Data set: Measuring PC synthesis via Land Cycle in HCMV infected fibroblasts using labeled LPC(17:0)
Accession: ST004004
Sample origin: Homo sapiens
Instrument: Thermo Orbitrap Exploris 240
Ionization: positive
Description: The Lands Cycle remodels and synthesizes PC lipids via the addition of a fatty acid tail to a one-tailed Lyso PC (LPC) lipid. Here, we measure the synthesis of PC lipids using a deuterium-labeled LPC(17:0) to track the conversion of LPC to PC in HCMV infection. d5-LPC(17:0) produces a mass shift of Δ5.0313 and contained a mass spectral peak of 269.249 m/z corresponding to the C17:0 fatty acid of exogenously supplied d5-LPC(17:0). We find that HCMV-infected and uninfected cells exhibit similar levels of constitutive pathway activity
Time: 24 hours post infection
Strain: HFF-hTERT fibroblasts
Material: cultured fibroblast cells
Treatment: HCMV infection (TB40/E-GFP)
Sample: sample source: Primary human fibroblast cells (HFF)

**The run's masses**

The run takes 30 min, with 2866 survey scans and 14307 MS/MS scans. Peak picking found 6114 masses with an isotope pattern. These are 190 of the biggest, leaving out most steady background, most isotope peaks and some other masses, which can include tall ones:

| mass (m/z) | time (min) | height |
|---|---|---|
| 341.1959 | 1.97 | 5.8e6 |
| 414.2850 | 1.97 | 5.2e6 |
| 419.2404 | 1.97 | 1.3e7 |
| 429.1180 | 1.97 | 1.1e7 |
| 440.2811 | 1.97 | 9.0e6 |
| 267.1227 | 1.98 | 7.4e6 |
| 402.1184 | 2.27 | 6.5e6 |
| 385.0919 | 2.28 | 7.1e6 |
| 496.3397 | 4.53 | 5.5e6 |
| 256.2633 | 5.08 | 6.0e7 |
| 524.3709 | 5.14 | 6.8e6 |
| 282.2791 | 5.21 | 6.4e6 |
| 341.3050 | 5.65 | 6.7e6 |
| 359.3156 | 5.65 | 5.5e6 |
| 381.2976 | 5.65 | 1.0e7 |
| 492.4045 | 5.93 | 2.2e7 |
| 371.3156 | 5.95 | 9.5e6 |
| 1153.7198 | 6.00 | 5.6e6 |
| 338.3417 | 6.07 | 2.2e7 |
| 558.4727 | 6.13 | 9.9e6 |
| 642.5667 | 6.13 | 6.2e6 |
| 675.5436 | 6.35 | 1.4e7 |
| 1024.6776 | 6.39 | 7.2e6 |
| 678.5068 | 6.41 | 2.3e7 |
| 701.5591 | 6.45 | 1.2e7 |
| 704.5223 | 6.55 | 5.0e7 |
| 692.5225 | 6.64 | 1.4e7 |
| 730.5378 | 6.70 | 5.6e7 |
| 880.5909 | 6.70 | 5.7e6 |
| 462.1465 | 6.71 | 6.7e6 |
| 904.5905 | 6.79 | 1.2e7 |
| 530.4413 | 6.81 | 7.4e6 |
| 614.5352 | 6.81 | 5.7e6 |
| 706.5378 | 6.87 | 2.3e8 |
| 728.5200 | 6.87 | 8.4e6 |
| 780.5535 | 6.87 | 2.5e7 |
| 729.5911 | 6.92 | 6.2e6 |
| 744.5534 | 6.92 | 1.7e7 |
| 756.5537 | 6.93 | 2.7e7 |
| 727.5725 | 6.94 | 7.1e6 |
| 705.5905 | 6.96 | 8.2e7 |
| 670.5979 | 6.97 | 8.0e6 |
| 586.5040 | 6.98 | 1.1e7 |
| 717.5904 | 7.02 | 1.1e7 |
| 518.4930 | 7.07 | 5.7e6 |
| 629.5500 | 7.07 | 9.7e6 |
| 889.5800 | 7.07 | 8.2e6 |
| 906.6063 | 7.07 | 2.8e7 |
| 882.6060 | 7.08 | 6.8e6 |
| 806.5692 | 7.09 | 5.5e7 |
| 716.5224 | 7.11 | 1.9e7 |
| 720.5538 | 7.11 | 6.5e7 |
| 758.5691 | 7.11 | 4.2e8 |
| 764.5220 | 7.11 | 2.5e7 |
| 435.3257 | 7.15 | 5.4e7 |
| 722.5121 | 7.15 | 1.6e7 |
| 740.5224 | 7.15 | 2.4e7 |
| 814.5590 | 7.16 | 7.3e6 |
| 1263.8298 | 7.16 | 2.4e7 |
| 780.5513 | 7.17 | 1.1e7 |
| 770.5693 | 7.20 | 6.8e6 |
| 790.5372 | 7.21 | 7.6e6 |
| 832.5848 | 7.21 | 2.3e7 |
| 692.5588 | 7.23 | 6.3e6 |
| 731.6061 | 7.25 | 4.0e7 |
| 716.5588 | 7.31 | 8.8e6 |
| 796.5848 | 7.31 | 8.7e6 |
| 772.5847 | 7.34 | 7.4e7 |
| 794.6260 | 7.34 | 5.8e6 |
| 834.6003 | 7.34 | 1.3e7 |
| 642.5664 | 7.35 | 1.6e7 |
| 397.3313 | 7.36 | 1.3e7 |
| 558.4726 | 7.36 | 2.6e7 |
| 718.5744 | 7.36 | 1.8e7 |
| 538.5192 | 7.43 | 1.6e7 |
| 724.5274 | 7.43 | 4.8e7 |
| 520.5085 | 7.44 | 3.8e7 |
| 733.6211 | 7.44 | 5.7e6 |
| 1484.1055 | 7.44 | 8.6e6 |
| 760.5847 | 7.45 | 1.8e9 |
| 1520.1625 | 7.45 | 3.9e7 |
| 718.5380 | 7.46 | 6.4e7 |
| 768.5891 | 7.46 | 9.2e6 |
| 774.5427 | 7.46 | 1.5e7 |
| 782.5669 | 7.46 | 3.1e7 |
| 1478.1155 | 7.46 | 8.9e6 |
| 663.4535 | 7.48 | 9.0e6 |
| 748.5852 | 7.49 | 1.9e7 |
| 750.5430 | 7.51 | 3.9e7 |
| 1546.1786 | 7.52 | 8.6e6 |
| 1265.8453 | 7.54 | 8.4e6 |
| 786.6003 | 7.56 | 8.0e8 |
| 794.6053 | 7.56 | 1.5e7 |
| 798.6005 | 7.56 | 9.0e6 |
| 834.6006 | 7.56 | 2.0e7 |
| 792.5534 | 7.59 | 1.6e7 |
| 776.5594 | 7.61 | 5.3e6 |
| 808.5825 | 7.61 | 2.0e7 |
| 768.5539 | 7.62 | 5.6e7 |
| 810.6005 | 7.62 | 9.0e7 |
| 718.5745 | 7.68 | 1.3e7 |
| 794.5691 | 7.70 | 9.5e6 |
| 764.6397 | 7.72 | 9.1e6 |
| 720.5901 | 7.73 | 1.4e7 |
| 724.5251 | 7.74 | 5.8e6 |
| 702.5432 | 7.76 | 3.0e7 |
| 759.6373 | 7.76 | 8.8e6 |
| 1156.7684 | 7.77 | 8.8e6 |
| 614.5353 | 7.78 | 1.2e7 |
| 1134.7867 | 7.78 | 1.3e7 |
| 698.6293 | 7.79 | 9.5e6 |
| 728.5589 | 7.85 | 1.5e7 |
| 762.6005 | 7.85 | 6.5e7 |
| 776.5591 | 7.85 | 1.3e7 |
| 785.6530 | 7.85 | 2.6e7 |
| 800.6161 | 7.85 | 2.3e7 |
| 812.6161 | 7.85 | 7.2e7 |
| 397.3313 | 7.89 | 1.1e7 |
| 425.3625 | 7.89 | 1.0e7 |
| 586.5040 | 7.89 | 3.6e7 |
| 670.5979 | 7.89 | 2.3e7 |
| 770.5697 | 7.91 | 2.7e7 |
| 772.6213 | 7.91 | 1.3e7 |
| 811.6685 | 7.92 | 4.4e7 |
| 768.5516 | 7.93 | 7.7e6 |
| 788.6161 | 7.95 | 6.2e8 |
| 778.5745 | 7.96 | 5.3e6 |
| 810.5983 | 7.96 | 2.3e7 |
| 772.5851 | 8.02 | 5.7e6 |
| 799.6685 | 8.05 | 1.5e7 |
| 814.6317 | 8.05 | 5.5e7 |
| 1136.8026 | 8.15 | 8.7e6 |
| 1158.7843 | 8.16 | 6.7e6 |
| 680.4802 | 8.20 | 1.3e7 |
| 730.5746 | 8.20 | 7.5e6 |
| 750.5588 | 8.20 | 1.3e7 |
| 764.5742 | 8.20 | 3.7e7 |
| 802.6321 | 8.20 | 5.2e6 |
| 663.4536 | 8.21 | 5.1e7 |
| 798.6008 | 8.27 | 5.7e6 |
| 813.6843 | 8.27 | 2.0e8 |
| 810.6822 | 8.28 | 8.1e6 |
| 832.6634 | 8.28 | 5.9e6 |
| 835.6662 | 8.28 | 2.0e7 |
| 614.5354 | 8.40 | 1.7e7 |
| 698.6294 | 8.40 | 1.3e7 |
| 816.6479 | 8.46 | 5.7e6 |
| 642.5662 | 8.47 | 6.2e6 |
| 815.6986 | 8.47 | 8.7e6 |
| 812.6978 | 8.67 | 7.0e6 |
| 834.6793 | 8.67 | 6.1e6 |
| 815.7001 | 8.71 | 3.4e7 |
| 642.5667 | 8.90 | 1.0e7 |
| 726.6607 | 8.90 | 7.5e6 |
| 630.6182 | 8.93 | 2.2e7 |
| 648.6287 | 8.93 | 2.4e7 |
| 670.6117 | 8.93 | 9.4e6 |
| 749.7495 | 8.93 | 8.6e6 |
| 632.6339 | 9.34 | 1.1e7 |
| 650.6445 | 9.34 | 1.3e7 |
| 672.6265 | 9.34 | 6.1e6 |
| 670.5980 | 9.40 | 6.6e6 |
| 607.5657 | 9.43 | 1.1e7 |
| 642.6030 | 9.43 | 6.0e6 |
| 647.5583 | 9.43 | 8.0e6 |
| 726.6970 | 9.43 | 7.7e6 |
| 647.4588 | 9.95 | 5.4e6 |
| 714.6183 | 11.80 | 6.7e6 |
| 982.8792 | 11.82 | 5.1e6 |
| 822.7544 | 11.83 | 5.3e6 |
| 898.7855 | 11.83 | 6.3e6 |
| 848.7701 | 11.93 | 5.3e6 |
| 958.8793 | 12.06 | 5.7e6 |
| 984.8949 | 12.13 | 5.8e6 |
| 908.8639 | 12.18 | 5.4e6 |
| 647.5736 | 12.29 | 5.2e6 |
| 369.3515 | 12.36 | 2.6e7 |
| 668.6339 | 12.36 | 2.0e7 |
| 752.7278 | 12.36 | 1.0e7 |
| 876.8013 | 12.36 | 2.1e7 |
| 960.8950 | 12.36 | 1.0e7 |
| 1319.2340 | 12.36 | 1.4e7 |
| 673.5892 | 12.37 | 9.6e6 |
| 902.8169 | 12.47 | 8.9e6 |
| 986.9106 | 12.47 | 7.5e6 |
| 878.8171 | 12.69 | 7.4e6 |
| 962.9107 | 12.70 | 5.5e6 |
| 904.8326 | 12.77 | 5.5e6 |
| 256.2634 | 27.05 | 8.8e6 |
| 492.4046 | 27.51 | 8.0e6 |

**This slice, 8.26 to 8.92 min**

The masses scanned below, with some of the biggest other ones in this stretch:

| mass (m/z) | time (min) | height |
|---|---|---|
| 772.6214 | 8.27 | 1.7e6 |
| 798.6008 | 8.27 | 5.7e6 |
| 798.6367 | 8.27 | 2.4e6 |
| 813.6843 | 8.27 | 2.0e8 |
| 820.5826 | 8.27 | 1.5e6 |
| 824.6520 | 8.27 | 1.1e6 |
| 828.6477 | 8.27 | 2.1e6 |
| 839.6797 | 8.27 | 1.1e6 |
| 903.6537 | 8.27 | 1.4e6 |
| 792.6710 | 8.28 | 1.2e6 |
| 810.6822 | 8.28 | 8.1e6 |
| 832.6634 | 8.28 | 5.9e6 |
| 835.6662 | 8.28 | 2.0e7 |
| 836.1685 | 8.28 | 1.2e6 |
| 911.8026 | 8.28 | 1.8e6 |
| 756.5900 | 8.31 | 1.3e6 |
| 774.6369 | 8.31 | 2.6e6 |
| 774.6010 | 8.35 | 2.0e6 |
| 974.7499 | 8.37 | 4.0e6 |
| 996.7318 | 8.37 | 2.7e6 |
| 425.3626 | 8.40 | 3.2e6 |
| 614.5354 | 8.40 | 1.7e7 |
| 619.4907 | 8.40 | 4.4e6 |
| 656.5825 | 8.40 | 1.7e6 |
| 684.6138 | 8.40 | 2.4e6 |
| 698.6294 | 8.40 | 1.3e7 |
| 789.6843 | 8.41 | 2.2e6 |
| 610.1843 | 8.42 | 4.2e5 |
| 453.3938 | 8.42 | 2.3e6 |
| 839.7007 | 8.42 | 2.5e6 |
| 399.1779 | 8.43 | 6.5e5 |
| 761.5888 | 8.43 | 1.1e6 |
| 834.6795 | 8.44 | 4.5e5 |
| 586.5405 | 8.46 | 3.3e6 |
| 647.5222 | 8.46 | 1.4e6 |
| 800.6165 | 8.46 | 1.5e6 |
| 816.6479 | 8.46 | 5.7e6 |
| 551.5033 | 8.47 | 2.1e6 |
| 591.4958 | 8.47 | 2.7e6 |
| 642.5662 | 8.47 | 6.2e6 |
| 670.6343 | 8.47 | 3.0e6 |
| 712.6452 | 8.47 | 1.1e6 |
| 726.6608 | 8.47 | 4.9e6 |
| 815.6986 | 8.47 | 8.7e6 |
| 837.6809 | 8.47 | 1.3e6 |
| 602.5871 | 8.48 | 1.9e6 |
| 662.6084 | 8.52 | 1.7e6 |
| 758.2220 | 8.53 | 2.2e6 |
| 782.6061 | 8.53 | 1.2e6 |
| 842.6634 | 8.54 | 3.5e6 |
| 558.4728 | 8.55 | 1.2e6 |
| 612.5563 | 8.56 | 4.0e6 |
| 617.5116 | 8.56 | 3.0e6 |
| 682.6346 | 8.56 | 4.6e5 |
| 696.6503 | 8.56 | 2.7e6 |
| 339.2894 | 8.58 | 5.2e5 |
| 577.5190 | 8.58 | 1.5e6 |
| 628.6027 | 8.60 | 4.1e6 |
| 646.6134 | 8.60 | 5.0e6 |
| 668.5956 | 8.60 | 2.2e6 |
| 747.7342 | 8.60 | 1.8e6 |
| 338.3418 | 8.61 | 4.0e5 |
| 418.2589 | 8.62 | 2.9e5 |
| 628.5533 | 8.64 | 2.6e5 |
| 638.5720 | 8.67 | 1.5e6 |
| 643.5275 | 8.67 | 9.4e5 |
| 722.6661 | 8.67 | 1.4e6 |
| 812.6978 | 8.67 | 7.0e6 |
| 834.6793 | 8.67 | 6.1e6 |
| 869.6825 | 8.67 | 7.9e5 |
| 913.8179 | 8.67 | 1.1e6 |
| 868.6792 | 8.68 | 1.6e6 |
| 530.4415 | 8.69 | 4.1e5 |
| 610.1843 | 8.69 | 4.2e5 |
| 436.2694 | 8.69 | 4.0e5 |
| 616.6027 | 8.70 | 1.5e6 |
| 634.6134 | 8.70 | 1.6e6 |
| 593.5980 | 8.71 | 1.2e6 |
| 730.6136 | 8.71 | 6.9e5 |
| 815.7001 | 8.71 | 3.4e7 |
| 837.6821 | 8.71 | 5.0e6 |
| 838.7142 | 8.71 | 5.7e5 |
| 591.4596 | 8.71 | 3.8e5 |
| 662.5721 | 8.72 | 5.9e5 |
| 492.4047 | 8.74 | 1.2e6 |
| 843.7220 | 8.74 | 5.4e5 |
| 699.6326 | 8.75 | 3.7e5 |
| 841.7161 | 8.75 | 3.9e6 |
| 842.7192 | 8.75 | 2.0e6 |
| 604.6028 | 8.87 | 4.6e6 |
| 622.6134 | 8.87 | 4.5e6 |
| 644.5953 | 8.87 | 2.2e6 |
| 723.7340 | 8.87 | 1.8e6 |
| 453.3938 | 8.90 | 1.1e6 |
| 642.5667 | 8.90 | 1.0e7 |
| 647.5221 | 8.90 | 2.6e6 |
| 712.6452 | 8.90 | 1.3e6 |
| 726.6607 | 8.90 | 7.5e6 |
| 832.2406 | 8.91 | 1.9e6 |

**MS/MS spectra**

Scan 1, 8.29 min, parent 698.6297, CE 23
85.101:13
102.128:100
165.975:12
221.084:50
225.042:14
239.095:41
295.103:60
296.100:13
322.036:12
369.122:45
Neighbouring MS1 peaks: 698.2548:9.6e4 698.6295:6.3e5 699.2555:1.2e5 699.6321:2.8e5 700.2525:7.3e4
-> Tentative composition C42H84NO6+. A better scan would help confirm this.

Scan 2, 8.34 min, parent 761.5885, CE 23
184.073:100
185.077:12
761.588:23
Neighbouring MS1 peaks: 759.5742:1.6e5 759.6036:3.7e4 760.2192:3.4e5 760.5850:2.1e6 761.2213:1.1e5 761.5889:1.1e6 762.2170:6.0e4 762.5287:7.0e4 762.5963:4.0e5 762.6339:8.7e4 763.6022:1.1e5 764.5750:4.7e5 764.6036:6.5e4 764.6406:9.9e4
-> Probably PC 34:1, C42H82NO8P, as [M+H]+. What was isolated is the M+1 isotope of that ion. Estimated probability 0.84.

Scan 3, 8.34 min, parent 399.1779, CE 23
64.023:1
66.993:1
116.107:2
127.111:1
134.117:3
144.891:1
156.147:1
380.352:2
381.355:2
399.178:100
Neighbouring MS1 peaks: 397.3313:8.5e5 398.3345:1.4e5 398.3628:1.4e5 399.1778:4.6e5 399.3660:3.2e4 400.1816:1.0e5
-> Tentative composition C21H28NaO6+. Another ion of the same compound would help confirm this.

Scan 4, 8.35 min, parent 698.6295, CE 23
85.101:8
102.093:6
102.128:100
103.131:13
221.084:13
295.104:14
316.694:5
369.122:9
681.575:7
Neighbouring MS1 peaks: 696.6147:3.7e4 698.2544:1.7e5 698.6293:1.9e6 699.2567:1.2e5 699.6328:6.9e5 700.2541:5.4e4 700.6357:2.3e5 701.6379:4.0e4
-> Tentative composition C42H84NO6+. A better scan would help confirm this. Estimated probability 0.75.

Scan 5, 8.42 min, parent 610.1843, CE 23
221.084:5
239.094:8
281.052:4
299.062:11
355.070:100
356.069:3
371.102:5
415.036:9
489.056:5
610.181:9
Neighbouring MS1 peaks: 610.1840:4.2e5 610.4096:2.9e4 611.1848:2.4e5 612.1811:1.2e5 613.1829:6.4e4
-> Likely siloxane background ion. Estimated probability 0.95.

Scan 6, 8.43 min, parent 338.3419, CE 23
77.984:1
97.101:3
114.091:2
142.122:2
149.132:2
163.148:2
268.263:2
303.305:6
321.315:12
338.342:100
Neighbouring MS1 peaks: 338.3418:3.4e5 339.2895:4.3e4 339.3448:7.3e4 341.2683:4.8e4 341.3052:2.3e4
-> Precursor loses NH3 to 321.315, H2O + NH3 to 303.305. Probably FA 22:1 amide, C22H43NO, as [M+H]+. Estimated probability 0.72.

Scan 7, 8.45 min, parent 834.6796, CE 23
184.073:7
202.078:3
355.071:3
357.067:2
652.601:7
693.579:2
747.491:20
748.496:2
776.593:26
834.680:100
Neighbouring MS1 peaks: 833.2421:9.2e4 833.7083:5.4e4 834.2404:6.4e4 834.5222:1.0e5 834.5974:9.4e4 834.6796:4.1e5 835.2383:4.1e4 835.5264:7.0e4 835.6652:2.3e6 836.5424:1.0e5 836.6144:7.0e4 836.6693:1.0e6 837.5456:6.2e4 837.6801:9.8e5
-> Tentative composition C48H93NNaO8+. A better scan would help confirm this.

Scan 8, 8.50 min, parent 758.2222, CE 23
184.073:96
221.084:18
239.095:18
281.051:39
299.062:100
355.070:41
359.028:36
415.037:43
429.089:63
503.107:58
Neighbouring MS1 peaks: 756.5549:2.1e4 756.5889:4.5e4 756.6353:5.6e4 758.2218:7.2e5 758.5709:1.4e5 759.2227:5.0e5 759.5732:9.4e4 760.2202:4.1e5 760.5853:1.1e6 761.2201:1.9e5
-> No annotation.

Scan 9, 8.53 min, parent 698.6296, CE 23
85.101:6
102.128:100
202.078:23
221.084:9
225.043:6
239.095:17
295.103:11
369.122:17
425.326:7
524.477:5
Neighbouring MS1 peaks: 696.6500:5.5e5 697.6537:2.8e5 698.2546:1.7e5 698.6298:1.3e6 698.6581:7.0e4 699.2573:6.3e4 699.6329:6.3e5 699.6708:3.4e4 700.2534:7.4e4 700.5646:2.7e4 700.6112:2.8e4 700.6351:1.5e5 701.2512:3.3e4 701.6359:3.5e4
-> Tentative composition C42H84NO6+. A better scan would help confirm this. Estimated probability 0.79.

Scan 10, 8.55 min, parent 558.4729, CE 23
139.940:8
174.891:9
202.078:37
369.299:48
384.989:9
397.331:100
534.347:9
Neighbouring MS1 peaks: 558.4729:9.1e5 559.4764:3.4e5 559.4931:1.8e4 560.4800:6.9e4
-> Likely formula C32H60O6 ([M+NH4]+, ion C32H64NO6+). Estimated probability 0.98.
Ranked candidates for C32H60O6 [M+NH4]+:
2,2-bis(octanoyloxymethyl)butyl decanoate, CCCCCCCCCC(=O)OCC(CC)(COC(=O)CCCCCCC)COC(=O)CCCCCCC: 0.08
other: 0.92

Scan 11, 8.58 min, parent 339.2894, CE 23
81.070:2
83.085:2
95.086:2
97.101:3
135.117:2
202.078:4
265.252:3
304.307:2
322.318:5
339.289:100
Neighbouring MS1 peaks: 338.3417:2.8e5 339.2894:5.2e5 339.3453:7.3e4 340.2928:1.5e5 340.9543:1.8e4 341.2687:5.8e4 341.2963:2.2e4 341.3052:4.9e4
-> Composition C21H39O3+; not identified further. Estimated probability 0.97.

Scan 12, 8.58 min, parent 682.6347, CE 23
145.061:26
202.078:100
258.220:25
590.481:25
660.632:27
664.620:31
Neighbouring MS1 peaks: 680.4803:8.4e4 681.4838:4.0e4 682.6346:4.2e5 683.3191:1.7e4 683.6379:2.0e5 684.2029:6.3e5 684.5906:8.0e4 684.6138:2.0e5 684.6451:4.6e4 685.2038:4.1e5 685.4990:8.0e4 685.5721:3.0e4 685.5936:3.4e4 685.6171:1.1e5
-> Tentative composition C42H84NO5+.

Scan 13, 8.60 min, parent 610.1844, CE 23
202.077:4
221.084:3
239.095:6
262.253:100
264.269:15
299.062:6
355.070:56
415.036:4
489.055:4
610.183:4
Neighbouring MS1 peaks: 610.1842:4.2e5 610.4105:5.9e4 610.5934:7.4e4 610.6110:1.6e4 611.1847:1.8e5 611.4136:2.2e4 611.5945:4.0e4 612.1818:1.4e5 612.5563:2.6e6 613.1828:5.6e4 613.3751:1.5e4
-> Likely siloxane background ion. Estimated probability 0.95.

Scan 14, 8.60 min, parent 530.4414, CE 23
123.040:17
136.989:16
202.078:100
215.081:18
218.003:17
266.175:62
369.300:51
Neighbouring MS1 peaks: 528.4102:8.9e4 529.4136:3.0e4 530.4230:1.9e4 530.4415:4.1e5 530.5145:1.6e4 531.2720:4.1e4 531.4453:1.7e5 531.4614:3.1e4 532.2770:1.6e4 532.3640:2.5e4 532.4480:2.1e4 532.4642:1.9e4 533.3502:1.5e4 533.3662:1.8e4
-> Tentative composition C30H60NO6+.

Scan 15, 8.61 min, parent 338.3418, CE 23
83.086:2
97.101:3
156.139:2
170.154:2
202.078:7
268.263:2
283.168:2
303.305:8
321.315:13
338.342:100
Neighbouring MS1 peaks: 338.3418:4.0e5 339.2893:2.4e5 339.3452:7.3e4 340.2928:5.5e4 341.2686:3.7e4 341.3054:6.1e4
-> Precursor loses NH3 to 321.315, H2O + NH3 to 303.305. Fragments: 321.315 C22H41O+, 303.305 C22H39+, 97.101 C7H13+. Tentatively the lipid FA 22:1 amide (C22H43NO, [M+H]+). Estimated probability 0.52.

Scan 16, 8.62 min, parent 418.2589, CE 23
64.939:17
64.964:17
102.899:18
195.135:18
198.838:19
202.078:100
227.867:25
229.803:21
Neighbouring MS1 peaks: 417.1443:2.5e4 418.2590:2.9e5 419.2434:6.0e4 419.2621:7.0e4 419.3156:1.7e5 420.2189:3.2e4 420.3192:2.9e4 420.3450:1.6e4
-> Tentative composition C24H36NO5+. Some main peaks are unassigned, so the spectrum may be mixed.

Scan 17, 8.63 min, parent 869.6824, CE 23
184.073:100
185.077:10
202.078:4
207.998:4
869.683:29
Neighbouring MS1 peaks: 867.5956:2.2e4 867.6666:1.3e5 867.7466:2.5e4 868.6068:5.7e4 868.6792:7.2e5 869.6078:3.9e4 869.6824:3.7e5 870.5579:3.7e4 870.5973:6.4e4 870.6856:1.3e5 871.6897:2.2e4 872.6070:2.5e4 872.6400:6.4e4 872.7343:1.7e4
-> Probably PC 42:3, C50H94NO8P, as [M+H]+. What was isolated is the M+1 isotope of that ion. Estimated probability 0.78.

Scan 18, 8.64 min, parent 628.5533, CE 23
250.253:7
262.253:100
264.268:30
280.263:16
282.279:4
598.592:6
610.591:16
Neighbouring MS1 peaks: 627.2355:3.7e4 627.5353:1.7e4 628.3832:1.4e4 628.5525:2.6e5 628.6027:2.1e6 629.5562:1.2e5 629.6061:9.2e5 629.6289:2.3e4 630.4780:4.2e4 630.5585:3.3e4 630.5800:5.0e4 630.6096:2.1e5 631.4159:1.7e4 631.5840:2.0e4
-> Composition C37H74NO6+; not identified further. Estimated probability 0.91. Class: Glycerolipids. A better scan would help confirm this. The spectrum may be mixed.

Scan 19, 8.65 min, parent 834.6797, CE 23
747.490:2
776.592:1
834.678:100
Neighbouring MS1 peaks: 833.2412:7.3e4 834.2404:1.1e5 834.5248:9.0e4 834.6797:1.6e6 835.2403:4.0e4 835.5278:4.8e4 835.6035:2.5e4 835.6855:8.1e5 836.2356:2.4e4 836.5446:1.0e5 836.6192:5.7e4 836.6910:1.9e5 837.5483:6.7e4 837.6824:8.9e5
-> Tentative composition C48H93NNaO8+. A better scan would help confirm this.

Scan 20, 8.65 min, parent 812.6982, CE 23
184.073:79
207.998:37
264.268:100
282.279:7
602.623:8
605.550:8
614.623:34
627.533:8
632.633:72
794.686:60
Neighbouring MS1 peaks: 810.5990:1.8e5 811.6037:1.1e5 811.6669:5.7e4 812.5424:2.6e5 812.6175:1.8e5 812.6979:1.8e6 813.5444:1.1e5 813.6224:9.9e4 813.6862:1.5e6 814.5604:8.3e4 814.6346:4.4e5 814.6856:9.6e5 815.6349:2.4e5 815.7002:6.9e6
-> hexosylceramide; HexCer 18:1;O2/24:0; C48H93NO8; [M+H]+. Double-bond positions are not determined.

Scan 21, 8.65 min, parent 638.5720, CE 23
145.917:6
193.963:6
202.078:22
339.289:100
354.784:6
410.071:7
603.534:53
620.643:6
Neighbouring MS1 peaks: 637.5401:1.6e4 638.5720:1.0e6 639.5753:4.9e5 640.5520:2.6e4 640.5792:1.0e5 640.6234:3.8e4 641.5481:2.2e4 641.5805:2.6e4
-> DG 18:1_18:1, C39H72O5, [M+NH4]+; diacylglycerol by its class-specific fragments.

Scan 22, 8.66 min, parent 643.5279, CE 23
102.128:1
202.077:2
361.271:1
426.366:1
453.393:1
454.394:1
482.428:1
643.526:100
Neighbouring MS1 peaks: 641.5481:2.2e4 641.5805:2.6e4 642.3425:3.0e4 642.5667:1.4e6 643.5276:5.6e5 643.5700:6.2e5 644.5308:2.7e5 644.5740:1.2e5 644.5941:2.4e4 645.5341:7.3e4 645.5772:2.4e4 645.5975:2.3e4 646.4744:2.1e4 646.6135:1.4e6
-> Appears at about the same time as scan 21, and the two masses fit one molecule, C39H72O5, as [M+NH4]+ there and [M+Na]+ here. That would make the ion C39H72NaO5+.

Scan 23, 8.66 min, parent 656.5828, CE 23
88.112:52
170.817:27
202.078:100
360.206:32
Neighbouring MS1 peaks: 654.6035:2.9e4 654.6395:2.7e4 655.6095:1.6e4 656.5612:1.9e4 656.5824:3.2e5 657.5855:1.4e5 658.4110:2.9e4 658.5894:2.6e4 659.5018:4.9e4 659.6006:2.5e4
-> Tentative composition C39H78NO6+. Another ion of the same compound would help confirm this.

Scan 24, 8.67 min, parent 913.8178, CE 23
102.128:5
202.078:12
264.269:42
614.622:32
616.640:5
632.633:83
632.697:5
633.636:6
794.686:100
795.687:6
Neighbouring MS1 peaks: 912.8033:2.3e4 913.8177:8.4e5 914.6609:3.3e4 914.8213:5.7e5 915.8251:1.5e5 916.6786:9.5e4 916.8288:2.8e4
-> Tentative composition C54H109N2O8+. Estimated probability 0.66.

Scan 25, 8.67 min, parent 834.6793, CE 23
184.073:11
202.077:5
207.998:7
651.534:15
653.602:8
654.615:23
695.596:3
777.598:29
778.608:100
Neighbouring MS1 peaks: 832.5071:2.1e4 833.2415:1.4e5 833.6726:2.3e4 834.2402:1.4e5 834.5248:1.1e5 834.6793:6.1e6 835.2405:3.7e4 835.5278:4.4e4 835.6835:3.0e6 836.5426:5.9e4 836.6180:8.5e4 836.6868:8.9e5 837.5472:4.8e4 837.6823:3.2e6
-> Elutes with scan 20, and together they fit one molecule, C48H93NO8, as [M+H]+ there and [M+Na]+ here. That would make the ion C48H93NNaO8+.

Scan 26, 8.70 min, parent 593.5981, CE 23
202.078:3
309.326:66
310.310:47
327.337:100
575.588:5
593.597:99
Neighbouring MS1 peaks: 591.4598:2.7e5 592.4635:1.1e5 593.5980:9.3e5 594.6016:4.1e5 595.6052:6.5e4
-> Fragment formulas: 327.337 C20H43N2O+, 309.326 C20H41N2+. [M+H]+ of C38H76N2O2; a weak lead is CCCCCCCCCCCCCCCCCC(=O)NCCNC(=O)CCCCCCCCCCCCCCCCC or something close to it. Estimated probability 0.67.

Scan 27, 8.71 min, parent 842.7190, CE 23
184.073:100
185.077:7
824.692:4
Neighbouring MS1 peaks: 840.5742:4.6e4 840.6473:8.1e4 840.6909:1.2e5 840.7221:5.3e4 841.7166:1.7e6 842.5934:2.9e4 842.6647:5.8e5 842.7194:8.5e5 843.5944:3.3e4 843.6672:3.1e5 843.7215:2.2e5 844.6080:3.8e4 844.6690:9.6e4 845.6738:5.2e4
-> [M+H]+ of SM 44:2;O2, C49H97N2O6P. What was isolated is the M+1 isotope of that ion. Estimated probability 0.93.

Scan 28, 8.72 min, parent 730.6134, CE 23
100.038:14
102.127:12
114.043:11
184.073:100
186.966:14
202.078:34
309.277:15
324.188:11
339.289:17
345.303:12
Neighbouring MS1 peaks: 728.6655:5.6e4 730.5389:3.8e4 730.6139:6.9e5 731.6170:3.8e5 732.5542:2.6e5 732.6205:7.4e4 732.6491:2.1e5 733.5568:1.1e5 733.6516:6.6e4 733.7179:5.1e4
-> Unknown.

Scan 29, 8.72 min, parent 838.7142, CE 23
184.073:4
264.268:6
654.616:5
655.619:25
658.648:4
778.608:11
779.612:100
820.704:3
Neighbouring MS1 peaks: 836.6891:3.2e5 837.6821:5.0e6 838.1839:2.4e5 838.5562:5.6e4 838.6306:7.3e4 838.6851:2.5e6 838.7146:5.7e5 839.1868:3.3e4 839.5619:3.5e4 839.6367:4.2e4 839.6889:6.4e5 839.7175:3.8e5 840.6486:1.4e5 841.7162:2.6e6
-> Composition C50H96NO8+; not identified further. A better scan would help confirm this. The spectrum may be mixed.

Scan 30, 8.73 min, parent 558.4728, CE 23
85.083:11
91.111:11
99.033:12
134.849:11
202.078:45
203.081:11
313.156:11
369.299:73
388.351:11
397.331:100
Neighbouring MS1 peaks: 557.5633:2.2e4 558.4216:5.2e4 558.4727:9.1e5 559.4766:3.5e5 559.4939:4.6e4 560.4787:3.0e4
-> Likely formula C32H60O6 ([M+NH4]+, ion C32H64NO6+). Estimated probability 0.93. Class: Glycerolipids. A better scan would help confirm this.

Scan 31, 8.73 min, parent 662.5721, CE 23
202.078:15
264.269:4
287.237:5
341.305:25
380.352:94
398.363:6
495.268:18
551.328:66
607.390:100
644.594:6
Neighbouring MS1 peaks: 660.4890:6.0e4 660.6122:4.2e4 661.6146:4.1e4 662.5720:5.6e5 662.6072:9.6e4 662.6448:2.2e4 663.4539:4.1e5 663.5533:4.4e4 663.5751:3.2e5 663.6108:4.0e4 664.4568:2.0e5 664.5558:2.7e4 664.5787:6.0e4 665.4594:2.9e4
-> Assigned product ions: 398.363 C24H48NO3+, 380.352 C24H46NO2+, 341.305 C21H41O3+, 287.237 C20H31O+. Composition C41H76NO5+; not identified further. Some main peaks are unassigned, so the spectrum may be mixed.

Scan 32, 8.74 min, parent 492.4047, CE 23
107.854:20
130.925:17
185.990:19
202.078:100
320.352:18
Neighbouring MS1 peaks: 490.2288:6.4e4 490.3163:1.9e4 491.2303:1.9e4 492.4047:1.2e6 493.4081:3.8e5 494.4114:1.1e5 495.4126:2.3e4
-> Tentative composition C30H54NO4+.

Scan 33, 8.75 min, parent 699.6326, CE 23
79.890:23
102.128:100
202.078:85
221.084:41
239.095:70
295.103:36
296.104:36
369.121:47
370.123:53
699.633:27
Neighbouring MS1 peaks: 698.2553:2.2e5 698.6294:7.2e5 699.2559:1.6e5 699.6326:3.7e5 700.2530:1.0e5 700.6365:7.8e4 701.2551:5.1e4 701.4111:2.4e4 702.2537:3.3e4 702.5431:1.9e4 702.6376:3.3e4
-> Tentative composition C42H84NO6+. What was isolated is the M+1 isotope of that ion.

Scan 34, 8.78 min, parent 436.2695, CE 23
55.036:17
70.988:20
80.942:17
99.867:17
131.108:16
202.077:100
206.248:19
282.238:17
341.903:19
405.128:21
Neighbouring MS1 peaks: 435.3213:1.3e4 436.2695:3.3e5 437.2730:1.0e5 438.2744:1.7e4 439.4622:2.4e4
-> Tentative composition C24H38NO6+.

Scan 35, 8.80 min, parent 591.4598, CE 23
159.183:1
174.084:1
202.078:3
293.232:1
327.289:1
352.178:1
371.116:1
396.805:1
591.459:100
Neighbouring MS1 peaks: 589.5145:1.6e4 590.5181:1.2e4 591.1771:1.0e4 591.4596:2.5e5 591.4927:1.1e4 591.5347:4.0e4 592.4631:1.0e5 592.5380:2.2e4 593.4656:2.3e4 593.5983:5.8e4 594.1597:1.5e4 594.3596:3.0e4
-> Tentative composition C34H64NaO6+. A better scan would help confirm this.

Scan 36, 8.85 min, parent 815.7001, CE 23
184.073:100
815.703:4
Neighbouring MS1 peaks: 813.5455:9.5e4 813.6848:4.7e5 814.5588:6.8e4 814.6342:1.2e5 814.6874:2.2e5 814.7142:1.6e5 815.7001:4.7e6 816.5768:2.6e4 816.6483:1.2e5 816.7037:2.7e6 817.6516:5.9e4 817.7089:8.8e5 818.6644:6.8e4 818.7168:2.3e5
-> Likely formula C47H95N2O6P ([M+H]+, ion C47H96N2O6P+). Estimated probability 0.91.

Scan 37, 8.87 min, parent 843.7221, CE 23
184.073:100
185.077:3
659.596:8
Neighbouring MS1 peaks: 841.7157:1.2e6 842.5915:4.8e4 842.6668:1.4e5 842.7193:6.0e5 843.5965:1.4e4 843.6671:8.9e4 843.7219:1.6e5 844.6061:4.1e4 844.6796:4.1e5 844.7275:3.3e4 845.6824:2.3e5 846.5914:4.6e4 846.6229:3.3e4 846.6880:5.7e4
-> Tentatively the lipid SM 44:2;O2 (C49H97N2O6P, [M+H]+). What was isolated is the M+2 isotope of that ion. Estimated probability 0.55.

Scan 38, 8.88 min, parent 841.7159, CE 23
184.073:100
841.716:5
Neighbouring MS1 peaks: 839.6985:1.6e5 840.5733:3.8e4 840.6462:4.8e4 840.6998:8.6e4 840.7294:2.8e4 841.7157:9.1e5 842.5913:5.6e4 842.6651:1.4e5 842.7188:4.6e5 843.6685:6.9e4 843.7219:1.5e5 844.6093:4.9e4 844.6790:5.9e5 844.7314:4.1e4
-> Tentatively the lipid SM 44:2;O2 (C49H97N2O6P, [M+H]+). Estimated probability 0.59.

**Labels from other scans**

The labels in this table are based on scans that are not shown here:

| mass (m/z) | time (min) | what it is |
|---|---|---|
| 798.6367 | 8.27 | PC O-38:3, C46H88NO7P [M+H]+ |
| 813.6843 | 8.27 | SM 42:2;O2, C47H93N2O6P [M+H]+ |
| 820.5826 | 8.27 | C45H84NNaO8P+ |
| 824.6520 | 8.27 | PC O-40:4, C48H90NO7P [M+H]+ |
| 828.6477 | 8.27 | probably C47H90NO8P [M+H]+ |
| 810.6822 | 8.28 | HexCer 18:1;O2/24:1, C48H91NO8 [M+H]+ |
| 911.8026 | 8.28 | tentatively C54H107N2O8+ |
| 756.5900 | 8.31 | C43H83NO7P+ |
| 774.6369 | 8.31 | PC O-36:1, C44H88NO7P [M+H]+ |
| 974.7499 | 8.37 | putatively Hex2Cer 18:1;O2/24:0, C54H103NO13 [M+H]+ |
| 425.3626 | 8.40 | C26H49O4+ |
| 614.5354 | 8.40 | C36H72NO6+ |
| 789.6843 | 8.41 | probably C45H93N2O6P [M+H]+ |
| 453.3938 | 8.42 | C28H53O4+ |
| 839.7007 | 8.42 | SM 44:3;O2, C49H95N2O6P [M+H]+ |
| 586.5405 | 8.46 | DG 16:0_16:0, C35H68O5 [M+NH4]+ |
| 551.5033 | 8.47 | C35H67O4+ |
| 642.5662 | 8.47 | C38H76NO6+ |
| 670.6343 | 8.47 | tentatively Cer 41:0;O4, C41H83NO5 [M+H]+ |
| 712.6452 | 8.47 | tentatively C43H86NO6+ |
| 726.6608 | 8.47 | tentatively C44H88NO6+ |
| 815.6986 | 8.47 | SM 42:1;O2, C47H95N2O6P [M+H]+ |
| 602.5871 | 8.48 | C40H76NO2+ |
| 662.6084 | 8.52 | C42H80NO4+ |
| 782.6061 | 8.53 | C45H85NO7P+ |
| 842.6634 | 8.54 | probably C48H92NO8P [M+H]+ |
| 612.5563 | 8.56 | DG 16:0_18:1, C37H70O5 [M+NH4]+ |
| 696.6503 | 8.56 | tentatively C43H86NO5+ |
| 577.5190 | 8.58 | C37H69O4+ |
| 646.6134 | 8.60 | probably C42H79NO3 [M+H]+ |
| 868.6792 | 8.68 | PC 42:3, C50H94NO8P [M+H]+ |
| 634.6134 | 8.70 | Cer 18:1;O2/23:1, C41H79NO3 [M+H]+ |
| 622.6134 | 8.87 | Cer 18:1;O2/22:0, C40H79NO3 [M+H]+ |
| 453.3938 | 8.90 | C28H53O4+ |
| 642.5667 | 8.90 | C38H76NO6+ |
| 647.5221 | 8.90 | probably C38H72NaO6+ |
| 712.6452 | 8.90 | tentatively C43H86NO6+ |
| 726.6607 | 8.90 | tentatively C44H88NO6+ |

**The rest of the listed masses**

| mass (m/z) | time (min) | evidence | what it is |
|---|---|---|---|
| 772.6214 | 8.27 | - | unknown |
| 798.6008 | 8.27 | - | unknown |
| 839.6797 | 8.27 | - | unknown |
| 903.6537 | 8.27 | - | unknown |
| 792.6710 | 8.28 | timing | probably [M+H-H2O]+ of the molecule that gives 810.6822 (HexCer 18:1;O2/24:1) |
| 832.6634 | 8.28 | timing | probably [M+Na]+ of the molecule that gives 810.6822 (HexCer 18:1;O2/24:1) |
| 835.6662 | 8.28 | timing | probably [M+Na]+ of the molecule that gives 813.6843 (SM 42:2;O2) |
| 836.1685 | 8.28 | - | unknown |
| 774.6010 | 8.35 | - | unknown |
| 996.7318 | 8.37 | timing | probably [M+Na]+ of the molecule that gives 974.7499 (putatively Hex2Cer 18:1;O2/24:0) |
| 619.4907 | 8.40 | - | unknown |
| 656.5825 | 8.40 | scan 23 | tentatively C39H78NO6+ |
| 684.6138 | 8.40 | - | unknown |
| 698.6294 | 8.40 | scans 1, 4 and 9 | tentatively C42H84NO6+ |
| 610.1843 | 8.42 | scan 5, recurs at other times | probably a siloxane background ion (perhaps background, or a peak's tail) |
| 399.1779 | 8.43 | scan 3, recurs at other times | tentatively C21H28NaO6+ (perhaps background, or a peak's tail) |
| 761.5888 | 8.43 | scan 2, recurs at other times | perhaps an isotope peak of C42H83NO8P+ (perhaps background, or a peak's tail) |
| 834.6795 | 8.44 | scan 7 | tentatively C48H93NNaO8+ |
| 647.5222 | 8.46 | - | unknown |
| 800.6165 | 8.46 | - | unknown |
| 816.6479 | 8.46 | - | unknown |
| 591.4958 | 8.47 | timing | probably [M+Na]+ of the molecule that gives 586.5405 (DG 16:0_16:0) |
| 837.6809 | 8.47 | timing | probably [M+Na]+ of the molecule that gives 815.6986 (SM 42:1;O2) |
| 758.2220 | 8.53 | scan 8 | unknown |
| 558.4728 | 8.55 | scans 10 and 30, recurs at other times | probably C32H60O6 [M+NH4]+ (perhaps background, or a peak's tail) |
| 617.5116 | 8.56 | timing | probably [M+Na]+ of the molecule that gives 612.5563 (DG 16:0_18:1) |
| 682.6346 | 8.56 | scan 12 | tentatively C42H84NO5+ |
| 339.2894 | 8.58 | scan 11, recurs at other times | C21H39O3+ (perhaps background, or a peak's tail) |
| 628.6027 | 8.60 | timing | probably [M+H-H2O]+ of the molecule that gives 646.6134 (C42H79NO3) |
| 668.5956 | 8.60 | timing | probably [M+Na]+ of the molecule that gives 646.6134 (C42H79NO3) |
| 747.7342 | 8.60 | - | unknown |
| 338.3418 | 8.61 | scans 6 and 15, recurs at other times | likely FA 22:1 amide, C22H43NO [M+H]+, usually a lab contaminant (perhaps background, or a peak's tail) |
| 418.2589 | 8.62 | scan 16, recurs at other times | tentatively C24H36NO5+ (the spectrum may be mixed) (perhaps background, or a peak's tail) |
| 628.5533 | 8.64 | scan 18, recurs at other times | probably C37H74NO6+ (the spectrum may be mixed) (perhaps background, or a peak's tail) |
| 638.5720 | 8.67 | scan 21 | DG 18:1_18:1, C39H72O5 [M+NH4]+ |
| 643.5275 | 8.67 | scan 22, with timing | probably [M+Na]+ of the molecule that gives 638.5720 (DG 18:1_18:1) |
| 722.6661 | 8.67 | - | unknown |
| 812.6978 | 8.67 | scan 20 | HexCer 18:1;O2/24:0, C48H93NO8 [M+H]+ |
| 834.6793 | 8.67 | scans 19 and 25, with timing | probably [M+Na]+ of the molecule that gives 812.6978 (HexCer 18:1;O2/24:0) |
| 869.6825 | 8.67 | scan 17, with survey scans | probably an isotope peak of 868.6792 |
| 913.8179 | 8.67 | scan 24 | tentatively C54H109N2O8+ |
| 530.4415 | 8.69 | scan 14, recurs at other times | tentatively C30H60NO6+ (perhaps background, or a peak's tail) |
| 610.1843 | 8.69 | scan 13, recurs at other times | probably a siloxane background ion (perhaps background, or a peak's tail) |
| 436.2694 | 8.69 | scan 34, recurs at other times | tentatively C24H38NO6+ (perhaps background, or a peak's tail) |
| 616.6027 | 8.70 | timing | probably [M+H-H2O]+ of the molecule that gives 634.6134 (Cer 18:1;O2/23:1) |
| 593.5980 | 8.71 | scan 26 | tentatively CCCCCCCCCCCCCCCCCC(=O)NCCNC(=O)CCCCCCCCCCCCCCCCC or an isomer, C38H76N2O2 [M+H]+, usually a lab contaminant |
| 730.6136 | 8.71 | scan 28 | unknown |
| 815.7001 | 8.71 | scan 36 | probably C47H95N2O6P [M+H]+ |
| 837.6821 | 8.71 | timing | probably [M+Na]+ of the molecule that gives 815.7001 (C47H95N2O6P) |
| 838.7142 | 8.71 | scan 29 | probably C50H96NO8+ (the spectrum may be mixed) |
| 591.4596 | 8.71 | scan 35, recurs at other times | tentatively C34H64NaO6+ (perhaps background, or a peak's tail) |
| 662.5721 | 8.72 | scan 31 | probably C41H76NO5+ (the spectrum may be mixed) |
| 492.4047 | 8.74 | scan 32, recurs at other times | tentatively C30H54NO4+ (perhaps background, or a peak's tail) |
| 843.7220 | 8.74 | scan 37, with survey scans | probably an isotope peak of 841.7161 |
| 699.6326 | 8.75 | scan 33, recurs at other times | perhaps an isotope peak of C42H84NO6+ (perhaps background, or a peak's tail) |
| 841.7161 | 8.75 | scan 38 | tentatively SM 44:2;O2, C49H97N2O6P [M+H]+ |
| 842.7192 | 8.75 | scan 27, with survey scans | probably an isotope peak of 841.7161 |
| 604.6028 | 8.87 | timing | probably [M+H-H2O]+ of the molecule that gives 622.6134 (Cer 18:1;O2/22:0) |
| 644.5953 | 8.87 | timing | probably [M+Na]+ of the molecule that gives 622.6134 (Cer 18:1;O2/22:0) |
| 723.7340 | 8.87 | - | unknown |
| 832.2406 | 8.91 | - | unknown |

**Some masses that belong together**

- At 8.27 min, 2 masses probably come from one molecule, SM 42:2;O2 (C47H93N2O6P): 813.6843 [M+H]+ and 835.6662 [M+Na]+.
- At 8.28 min, 3 masses probably come from one molecule, HexCer 18:1;O2/24:1 (C48H91NO8): 810.6822 [M+H]+, 832.6634 [M+Na]+ and 792.6710 [M+H-H2O]+.
- At 8.37 min, 2 masses probably come from one molecule, putatively Hex2Cer 18:1;O2/24:0 (C54H103NO13): 974.7499 [M+H]+ and 996.7318 [M+Na]+.
- At 8.46 min, 2 masses probably come from one molecule, DG 16:0_16:0 (C35H68O5): 586.5405 [M+NH4]+ and 591.4958 [M+Na]+.
- At 8.47 min, 2 masses probably come from one molecule, SM 42:1;O2 (C47H95N2O6P): 815.6986 [M+H]+ and 837.6809 [M+Na]+.
- At 8.56 min, 2 masses probably come from one molecule, DG 16:0_18:1 (C37H70O5): 612.5563 [M+NH4]+ and 617.5116 [M+Na]+.
- At 8.60 min, 3 masses probably come from one molecule, C42H79NO3: 646.6134 [M+H]+, 668.5956 [M+Na]+ and 628.6027 [M+H-H2O]+.
- At 8.67 min, 2 masses probably come from one molecule, HexCer 18:1;O2/24:0 (C48H93NO8): 812.6978 [M+H]+ and 834.6793 [M+Na]+.
- At 8.67 min, 2 masses probably come from one molecule, DG 18:1_18:1 (C39H72O5): 638.5720 [M+NH4]+ and 643.5275 [M+Na]+.
- At 8.70 min, 2 masses probably come from one molecule, Cer 18:1;O2/23:1 (C41H79NO3): 634.6134 [M+H]+ and 616.6027 [M+H-H2O]+.
- At 8.71 min, 2 masses probably come from one molecule, C47H95N2O6P: 815.7001 [M+H]+ and 837.6821 [M+Na]+.
- At 8.87 min, 3 masses probably come from one molecule, Cer 18:1;O2/22:0 (C40H79NO3): 622.6134 [M+H]+, 644.5953 [M+Na]+ and 604.6028 [M+H-H2O]+.